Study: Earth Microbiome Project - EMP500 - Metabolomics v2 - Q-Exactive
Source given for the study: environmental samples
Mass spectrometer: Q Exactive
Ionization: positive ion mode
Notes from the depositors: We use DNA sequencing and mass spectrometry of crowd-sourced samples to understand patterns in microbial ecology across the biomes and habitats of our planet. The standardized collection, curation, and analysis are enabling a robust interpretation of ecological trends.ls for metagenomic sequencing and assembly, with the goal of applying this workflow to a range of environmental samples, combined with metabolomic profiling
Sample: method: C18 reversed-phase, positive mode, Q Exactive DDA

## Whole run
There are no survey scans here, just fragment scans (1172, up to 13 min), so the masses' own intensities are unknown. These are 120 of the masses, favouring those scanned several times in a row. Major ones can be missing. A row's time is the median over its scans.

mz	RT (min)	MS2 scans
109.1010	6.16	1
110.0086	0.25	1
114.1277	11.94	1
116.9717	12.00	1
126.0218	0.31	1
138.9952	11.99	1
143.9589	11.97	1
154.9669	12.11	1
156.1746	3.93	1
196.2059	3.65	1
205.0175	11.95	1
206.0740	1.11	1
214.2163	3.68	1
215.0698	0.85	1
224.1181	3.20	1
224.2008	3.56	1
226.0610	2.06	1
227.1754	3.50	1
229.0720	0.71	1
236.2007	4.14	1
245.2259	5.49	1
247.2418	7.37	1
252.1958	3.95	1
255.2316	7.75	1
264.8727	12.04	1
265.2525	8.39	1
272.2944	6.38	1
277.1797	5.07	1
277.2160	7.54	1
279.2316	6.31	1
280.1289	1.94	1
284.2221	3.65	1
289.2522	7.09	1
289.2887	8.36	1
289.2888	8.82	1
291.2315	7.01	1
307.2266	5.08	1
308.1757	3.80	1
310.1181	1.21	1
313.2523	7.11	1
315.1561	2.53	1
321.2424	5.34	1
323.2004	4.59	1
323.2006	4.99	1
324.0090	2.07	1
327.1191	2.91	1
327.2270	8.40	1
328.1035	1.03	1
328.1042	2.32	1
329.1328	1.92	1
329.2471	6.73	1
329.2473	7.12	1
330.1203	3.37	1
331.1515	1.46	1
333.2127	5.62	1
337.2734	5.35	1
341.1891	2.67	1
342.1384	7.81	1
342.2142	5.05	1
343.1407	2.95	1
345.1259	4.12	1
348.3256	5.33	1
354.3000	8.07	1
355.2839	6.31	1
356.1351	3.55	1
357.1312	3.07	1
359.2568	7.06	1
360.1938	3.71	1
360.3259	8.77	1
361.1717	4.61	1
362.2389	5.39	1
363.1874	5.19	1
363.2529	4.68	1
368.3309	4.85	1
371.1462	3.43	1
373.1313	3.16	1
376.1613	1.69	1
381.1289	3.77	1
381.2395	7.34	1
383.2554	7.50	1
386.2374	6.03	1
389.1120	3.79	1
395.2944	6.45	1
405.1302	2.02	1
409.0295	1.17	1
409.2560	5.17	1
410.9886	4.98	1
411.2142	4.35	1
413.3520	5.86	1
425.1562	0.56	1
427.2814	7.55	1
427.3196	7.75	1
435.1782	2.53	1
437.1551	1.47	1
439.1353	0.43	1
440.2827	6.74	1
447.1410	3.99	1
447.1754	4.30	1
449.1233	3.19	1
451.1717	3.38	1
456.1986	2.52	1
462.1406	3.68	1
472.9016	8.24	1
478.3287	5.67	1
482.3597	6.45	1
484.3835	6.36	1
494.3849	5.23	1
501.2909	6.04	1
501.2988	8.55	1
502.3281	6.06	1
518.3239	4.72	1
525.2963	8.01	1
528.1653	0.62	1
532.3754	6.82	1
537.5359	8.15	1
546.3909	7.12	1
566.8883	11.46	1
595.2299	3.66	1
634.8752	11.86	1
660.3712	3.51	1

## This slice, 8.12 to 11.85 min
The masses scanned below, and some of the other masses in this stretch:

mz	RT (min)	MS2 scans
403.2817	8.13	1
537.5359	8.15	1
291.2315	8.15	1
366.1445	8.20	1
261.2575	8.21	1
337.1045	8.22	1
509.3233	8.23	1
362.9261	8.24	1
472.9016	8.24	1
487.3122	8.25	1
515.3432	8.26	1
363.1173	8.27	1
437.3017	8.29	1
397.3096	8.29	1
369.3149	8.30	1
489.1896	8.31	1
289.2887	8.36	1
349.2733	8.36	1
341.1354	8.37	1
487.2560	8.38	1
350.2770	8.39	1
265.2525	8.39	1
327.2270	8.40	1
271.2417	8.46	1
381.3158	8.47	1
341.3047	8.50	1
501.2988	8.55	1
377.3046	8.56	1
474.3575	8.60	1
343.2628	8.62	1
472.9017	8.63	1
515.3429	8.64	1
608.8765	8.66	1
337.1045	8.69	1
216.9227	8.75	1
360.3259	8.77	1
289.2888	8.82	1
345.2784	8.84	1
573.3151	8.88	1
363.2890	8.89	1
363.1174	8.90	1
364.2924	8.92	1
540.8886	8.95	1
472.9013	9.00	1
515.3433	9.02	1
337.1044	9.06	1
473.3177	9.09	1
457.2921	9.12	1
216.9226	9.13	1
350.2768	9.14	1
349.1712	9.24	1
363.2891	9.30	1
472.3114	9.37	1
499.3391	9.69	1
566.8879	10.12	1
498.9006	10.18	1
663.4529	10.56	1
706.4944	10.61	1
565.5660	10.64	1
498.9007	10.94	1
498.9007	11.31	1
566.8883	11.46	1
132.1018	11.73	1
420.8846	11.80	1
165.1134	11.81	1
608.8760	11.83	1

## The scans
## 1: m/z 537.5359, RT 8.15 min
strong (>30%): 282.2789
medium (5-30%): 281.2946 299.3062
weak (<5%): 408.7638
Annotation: Likely N-[2-(hexadecanoylamino)ethyl]hexadecanamide, CCCCCCCCCCCCCCCC(=O)NCCNC(=O)CCCCCCCCCCCCCCC or a close isomer (C34H68N2O2, [M+H]+). Confidence 0.73. Class: Fatty Acyls.
Peaks: m/z 281.2946 C18H37N2+; m/z 282.2789 C18H36NO+; m/z 299.3062 C18H39N2O+

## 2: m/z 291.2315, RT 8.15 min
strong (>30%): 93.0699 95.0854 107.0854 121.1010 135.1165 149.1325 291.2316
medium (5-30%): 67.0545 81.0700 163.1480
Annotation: The ion is C19H31O2+. Confidence 1.00. Class: Fatty Acyls.
Peaks: m/z 67.0545 C5H7+; m/z 81.0700 C6H9+; m/z 93.0699 C7H9+; m/z 95.0854 C7H11+; m/z 107.0854 C8H11+; m/z 121.1010 C9H13+; m/z 135.1165 C10H15+; m/z 149.1325 C11H17+; m/z 163.1480 C12H19+; m/z 291.2316 C19H31O2+ precursor

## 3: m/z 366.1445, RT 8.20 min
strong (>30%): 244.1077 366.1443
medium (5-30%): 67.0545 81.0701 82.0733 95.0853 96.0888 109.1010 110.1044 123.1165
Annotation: Ion C20H20N3O4+, likely [M+H]+ of C20H19N3O4; structure open. Confidence 0.72.
Peaks: m/z 67.0545 C5H7+; m/z 81.0701 C6H9+; m/z 95.0853 C7H11+; m/z 109.1010 C8H13+; m/z 244.1077 C13H14N3O2+; m/z 366.1443 C20H20N3O4+ precursor

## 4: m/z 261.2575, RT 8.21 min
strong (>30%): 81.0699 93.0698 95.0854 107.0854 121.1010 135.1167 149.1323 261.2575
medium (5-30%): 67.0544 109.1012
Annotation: The ion is C19H33+. Confidence 1.00.
Peaks: m/z 67.0544 C5H7+; m/z 81.0699 C6H9+; m/z 93.0698 C7H9+; m/z 95.0854 C7H11+; m/z 107.0854 C8H11+; m/z 109.1012 C8H13+; m/z 121.1010 C9H13+; m/z 135.1167 C10H15+; m/z 149.1323 C11H17+; m/z 261.2575 C19H33+ precursor

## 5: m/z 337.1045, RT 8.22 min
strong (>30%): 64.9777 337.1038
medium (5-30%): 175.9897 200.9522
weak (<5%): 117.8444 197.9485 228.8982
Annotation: Best ion formula, uncertain: C18H18NaO5+. This scan alone may not settle the call. Some main peaks are unassigned, so the spectrum may be mixed.

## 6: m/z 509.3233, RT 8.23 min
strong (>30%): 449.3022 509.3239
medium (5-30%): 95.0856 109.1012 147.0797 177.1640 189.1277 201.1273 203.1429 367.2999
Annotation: Ion C30H46NaO5+, likely [M+Na]+ of C30H46O5; structure open. Confidence 0.95.
Peaks: m/z 95.0856 C7H11+; m/z 109.1012 C8H13+; m/z 147.0797 C10H11O+; m/z 177.1640 C13H21+; m/z 189.1277 C13H17O+; m/z 201.1273 C14H17O+; m/z 203.1429 C14H19O+; m/z 367.2999 C26H39O+; m/z 449.3022 C28H42NaO3+; m/z 509.3239 C30H46NaO5+ precursor

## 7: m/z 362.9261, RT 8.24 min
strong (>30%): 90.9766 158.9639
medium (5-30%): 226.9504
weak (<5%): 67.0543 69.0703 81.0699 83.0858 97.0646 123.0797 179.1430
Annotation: Reads as salt cluster ion. Confidence 0.94.

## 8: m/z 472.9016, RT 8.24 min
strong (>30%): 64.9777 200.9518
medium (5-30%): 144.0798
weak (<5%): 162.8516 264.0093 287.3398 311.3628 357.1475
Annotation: Reads as inorganic or metal-containing ion. Confidence 0.65.

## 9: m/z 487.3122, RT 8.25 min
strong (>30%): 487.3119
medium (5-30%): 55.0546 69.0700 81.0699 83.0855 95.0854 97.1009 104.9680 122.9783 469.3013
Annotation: Precursor loses H2O to 469.3013. By mass alone: 97.1009 C7H13+, 95.0854 C7H11+, 83.0855 C6H11+, 81.0699 C6H9+, 69.0700 C5H9+, 55.0546 C4H7+.

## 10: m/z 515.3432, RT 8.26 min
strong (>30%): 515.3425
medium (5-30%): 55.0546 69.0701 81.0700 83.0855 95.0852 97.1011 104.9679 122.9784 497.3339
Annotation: By mass alone: 97.1011 C7H13+, 95.0852 C7H11+, 83.0855 C6H11+, 81.0700 C6H9+, 69.0701 C5H9+, 55.0546 C4H7+.

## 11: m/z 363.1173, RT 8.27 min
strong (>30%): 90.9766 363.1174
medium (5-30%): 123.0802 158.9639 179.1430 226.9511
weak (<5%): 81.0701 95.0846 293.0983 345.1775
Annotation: By mass alone: 123.0802 C8H11O+, 81.0701 C6H9+.

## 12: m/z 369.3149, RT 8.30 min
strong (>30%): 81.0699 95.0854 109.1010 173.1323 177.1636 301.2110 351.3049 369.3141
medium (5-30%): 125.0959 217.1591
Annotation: The ion is C26H41O+. Confidence 0.99.
Peaks: m/z 81.0699 C6H9+; m/z 95.0854 C7H11+; m/z 109.1010 C8H13+; m/z 125.0959 C8H13O+; m/z 173.1323 C13H17+; m/z 177.1636 C13H21+; m/z 217.1591 C15H21O+; m/z 351.3049 C26H39+; m/z 369.3141 C26H41O+ precursor

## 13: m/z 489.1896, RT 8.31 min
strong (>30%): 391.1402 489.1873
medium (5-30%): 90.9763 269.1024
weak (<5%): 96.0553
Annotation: Best ion formula, uncertain: C28H26N4NaO3+. Confidence 0.52.
Peaks: m/z 96.0553 C4H6N3+; m/z 269.1024 C14H13N4O2+; m/z 391.1402 C24H20N2NaO2+; m/z 489.1873 C28H26N4NaO3+ precursor

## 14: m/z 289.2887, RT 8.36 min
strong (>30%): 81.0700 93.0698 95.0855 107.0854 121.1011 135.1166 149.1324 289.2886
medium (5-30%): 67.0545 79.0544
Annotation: The ion is C21H37+. Confidence 1.00.
Peaks: m/z 67.0545 C5H7+; m/z 79.0544 C6H7+; m/z 81.0700 C6H9+; m/z 93.0698 C7H9+; m/z 95.0855 C7H11+; m/z 107.0854 C8H11+; m/z 121.1011 C9H13+; m/z 135.1166 C10H15+; m/z 149.1324 C11H17+; m/z 289.2886 C21H37+ precursor

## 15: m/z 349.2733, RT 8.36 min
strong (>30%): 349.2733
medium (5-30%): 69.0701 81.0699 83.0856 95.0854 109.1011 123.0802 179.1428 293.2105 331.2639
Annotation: The ion is C22H37O3+. Confidence 0.99.
Structure candidates for C22H36O3 [M+H]+, most likely first: 12,15-Epoxy-13,14-dimethyleicosa-10,12,14-trienoic acid, CCCCCc1oc(C=CCCCCCCCCC(=O)O)c(C)c1C: 0.42; not listed: 0.58
Peaks: m/z 69.0701 C5H9+; m/z 81.0699 C6H9+; m/z 83.0856 C6H11+; m/z 95.0854 C7H11+; m/z 109.1011 C8H13+; m/z 123.0802 C8H11O+; m/z 179.1428 C12H19O+; m/z 293.2105 C18H29O3+; m/z 349.2733 C22H37O3+ precursor

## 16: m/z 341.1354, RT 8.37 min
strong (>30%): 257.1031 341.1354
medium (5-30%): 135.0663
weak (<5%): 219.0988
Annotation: Ion C16H17N6O3+, likely [M+H]+ of C16H16N6O3; structure open. Confidence 0.74.
Structure candidates for C16H16N6O3 [M+H]+, most likely first: clathridimine, CN1C(=N)NC(=Nc2nc(Cc3ccc4c(c3)OCO4)cn2C)C1=O: 0.25; Cc1noc(CNc2ncc(Cc3ccc4c(c3)OCO4)c(N)n2)n1 (in silico): 0.05; not listed: 0.70
Peaks: m/z 135.0663 C6H7N4+; m/z 219.0988 C9H11N6O+; m/z 257.1031 C13H13N4O2+; m/z 341.1354 C16H17N6O3+ precursor

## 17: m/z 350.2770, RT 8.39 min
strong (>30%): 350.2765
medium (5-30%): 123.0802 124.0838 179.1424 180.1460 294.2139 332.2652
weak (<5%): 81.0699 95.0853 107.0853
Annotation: The ion is C22H37O3+. What was isolated is the M+1 isotope of that ion. Confidence 0.97.

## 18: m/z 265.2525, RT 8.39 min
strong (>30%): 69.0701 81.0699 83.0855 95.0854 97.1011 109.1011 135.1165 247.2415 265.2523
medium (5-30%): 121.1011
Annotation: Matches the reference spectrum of FA 18:1: C18H34O2, ion [M+H-H2O]+. Compound class: fatty acid.
Peaks: m/z 69.0701 C5H9+; m/z 81.0699 C6H9+; m/z 83.0855 C6H11+; m/z 95.0854 C7H11+; m/z 97.1011 C7H13+; m/z 109.1011 C8H13+; m/z 121.1011 C9H13+; m/z 135.1165 C10H15+; m/z 247.2415 C18H31+; m/z 265.2523 C18H33O+ precursor

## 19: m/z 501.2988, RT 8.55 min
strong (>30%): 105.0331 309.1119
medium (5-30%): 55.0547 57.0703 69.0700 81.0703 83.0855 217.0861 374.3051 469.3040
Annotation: The ion is C33H41O4+. Confidence 0.99.
Peaks: m/z 55.0547 C4H7+; m/z 57.0703 C4H9+; m/z 69.0700 C5H9+; m/z 81.0703 C6H9+; m/z 83.0855 C6H11+; m/z 105.0331 C7H5O+; m/z 217.0861 C13H13O3+; m/z 309.1119 C19H17O4+

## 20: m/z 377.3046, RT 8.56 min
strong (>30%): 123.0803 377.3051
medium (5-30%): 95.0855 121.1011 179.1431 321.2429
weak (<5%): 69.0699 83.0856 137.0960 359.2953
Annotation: The ion is C24H41O3+. Confidence 0.99.
Peaks: m/z 69.0699 C5H9+; m/z 83.0856 C6H11+; m/z 95.0855 C7H11+; m/z 121.1011 C9H13+; m/z 123.0803 C8H11O+; m/z 137.0960 C9H13O+; m/z 179.1431 C12H19O+; m/z 321.2429 C20H33O3+; m/z 377.3051 C24H41O3+ precursor

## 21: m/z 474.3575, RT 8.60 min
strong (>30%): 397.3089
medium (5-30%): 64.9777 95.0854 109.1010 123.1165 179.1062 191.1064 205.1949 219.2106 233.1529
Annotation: The ion is C29H48NO4+. Confidence 1.00. Class: Prenol lipids.
Peaks: m/z 95.0854 C7H11+; m/z 109.1010 C8H13+; m/z 123.1165 C9H15+; m/z 179.1062 C11H15O2+; m/z 191.1064 C12H15O2+; m/z 205.1949 C15H25+; m/z 219.2106 C16H27+; m/z 233.1529 C15H21O2+; m/z 397.3089 C27H41O2+

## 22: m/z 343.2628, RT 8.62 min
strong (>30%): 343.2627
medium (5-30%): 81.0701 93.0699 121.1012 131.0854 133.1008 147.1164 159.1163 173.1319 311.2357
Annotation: The ion is C23H35O2+. Confidence 1.00. Class: Fatty Acyls.
Peaks: m/z 81.0701 C6H9+; m/z 93.0699 C7H9+; m/z 121.1012 C9H13+; m/z 131.0854 C10H11+; m/z 133.1008 C10H13+; m/z 147.1164 C11H15+; m/z 159.1163 C12H15+; m/z 173.1319 C13H17+; m/z 311.2357 C22H31O+; m/z 343.2627 C23H35O2+ precursor

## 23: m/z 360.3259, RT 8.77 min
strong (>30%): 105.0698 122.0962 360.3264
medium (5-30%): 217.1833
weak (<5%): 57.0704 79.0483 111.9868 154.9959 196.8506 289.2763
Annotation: Ion C24H42NO+, likely [M+H]+ of C24H41NO; structure open. Confidence 0.98. Class: Fatty Acyls.
Peaks: m/z 105.0698 C8H9+; m/z 122.0962 C8H12N+; m/z 360.3264 C24H42NO+ precursor

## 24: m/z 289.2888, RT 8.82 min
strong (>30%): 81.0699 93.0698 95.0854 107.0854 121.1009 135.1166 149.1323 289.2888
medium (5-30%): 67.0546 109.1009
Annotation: The ion is C21H37+. Confidence 1.00.
Peaks: m/z 67.0546 C5H7+; m/z 81.0699 C6H9+; m/z 93.0698 C7H9+; m/z 95.0854 C7H11+; m/z 107.0854 C8H11+; m/z 109.1009 C8H13+; m/z 121.1009 C9H13+; m/z 135.1166 C10H15+; m/z 149.1323 C11H17+; m/z 289.2888 C21H37+ precursor

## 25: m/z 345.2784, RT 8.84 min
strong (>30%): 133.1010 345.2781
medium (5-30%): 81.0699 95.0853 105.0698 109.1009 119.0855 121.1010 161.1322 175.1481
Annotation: The ion is C23H37O2+. Confidence 1.00.
Peaks: m/z 81.0699 C6H9+; m/z 95.0853 C7H11+; m/z 105.0698 C8H9+; m/z 109.1009 C8H13+; m/z 119.0855 C9H11+; m/z 121.1010 C9H13+; m/z 133.1010 C10H13+; m/z 161.1322 C12H17+; m/z 175.1481 C13H19+; m/z 345.2781 C23H37O2+ precursor

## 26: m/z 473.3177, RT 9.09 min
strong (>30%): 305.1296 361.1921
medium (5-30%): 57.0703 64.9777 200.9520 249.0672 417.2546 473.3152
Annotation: Ion C29H46O3P+, likely [M+H]+ of C29H45O3P; structure open. Confidence 0.91. Class: Benzene and substituted derivatives.
Structure candidates for C29H45O3P [M+H]+, most likely first: CC(C)(C)c1ccc(OP(C)(=O)Oc2ccc(C(C)(C)C)cc2C(C)(C)C)c(C(C)(C)C)c1: 0.25; bis(2,4-ditert-butylphenyl) methyl phosphite, COP(Oc1ccc(C(C)(C)C)cc1C(C)(C)C)Oc1ccc(C(C)(C)C)cc1C(C)(C)C: 0.14; Cc1cc(C(C)(C)C)c(OP(O)Oc2ccc(C(C)(C)C)cc2C(C)(C)C)c(C(C)(C)C)c1: 0.11; not listed: 0.50
Peaks: m/z 57.0703 C4H9+; m/z 249.0672 C13H14O3P+; m/z 305.1296 C17H22O3P+; m/z 361.1921 C21H30O3P+; m/z 417.2546 C25H38O3P+; m/z 473.3152 C29H46O3P+ precursor

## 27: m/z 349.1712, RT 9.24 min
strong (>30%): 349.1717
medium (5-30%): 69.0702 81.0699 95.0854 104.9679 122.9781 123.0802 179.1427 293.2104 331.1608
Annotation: Precursor loses H2O to 331.1608. Tentative formulas, best first: C22H22FN2O+, score 0.65; C13H25N4O7+, score 0.33. Top candidate: [M+H]+ of C22H21FN2O. If C22H22FN2O+: assigned product ions: 331.1608 C22H20FN2+, 123.0802 C8H11O+, 95.0854 C7H11+, 81.0699 C6H9+, 69.0702 C5H9+.

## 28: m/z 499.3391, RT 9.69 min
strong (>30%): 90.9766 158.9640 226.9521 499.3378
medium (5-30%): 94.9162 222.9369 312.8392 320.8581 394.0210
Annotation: Best ion formula, uncertain: C29H48NaO5+. Another ion of the same compound would help confirm this. Some main peaks are unassigned, so the spectrum may be mixed.

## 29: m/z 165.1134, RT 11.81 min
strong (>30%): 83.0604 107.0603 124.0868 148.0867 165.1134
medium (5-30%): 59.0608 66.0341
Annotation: The ion is C8H13N4+. Confidence 1.00.
Peaks: m/z 59.0608 C2H7N2+; m/z 66.0341 C4H4N+; m/z 83.0604 C4H7N2+; m/z 107.0603 C6H7N2+; m/z 124.0868 C6H10N3+; m/z 148.0867 C8H10N3+; m/z 165.1134 C8H13N4+ precursor

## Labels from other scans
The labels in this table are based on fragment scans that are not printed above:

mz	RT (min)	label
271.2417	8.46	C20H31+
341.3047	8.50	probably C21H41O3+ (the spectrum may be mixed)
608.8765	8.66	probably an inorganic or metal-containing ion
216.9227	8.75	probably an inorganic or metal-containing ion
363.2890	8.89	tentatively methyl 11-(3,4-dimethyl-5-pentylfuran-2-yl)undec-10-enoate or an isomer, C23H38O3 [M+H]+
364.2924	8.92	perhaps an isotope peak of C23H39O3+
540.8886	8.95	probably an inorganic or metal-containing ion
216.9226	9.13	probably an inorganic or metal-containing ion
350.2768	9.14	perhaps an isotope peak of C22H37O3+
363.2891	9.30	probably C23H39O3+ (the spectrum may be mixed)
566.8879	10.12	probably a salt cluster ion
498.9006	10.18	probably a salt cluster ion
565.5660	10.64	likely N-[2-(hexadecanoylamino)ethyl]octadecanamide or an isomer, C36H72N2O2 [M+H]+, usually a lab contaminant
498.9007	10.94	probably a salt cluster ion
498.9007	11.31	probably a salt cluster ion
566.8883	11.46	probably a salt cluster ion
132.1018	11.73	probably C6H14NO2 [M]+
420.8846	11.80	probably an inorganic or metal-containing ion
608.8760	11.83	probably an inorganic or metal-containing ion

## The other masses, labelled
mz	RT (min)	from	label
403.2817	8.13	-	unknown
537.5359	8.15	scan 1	likely N-[2-(hexadecanoylamino)ethyl]hexadecanamide or an isomer, C34H68N2O2 [M+H]+, usually a lab contaminant
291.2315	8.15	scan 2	C19H31O2+
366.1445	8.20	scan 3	probably C20H19N3O4 [M+H]+
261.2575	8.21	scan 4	C19H33+
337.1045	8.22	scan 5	tentatively C18H18NaO5+ (the spectrum may be mixed)
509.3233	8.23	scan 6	probably C30H46O5 [M+Na]+
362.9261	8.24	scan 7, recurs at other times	probably a salt cluster ion (perhaps background, or a peak's tail)
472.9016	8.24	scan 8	probably an inorganic or metal-containing ion
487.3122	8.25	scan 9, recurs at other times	unknown (perhaps background, or a peak's tail)
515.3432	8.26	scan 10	unknown
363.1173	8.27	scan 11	unknown
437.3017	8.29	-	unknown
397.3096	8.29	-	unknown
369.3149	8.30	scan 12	C26H41O+
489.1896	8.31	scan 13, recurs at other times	tentatively C28H26N4NaO3+ (perhaps background, or a peak's tail)
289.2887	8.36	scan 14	C21H37+
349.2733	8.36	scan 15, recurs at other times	C22H37O3+ (perhaps background, or a peak's tail)
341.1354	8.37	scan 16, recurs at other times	probably C16H16N6O3 [M+H]+ (perhaps background, or a peak's tail)
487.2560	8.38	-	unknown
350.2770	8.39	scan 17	perhaps an isotope peak of C22H37O3+
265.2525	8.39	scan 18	putatively FA 18:1, C18H34O2 [M+H-H2O]+
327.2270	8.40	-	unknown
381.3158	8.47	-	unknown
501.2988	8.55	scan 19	C33H41O4+
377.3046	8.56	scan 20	C24H41O3+
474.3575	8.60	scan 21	C29H48NO4+
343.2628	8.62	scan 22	C23H35O2+
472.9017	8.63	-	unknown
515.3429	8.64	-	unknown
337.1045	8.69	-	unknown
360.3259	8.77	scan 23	probably C24H41NO [M+H]+
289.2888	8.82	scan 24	C21H37+
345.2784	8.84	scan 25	C23H37O2+
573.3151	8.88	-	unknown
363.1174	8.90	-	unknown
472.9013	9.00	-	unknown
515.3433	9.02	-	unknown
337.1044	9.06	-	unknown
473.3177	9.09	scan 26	probably C29H45O3P [M+H]+
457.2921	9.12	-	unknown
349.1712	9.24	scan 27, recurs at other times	unknown (perhaps background, or a peak's tail)
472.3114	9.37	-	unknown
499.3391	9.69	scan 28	tentatively C29H48NaO5+ (the spectrum may be mixed)
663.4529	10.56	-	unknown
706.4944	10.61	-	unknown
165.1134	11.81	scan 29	C8H13N4+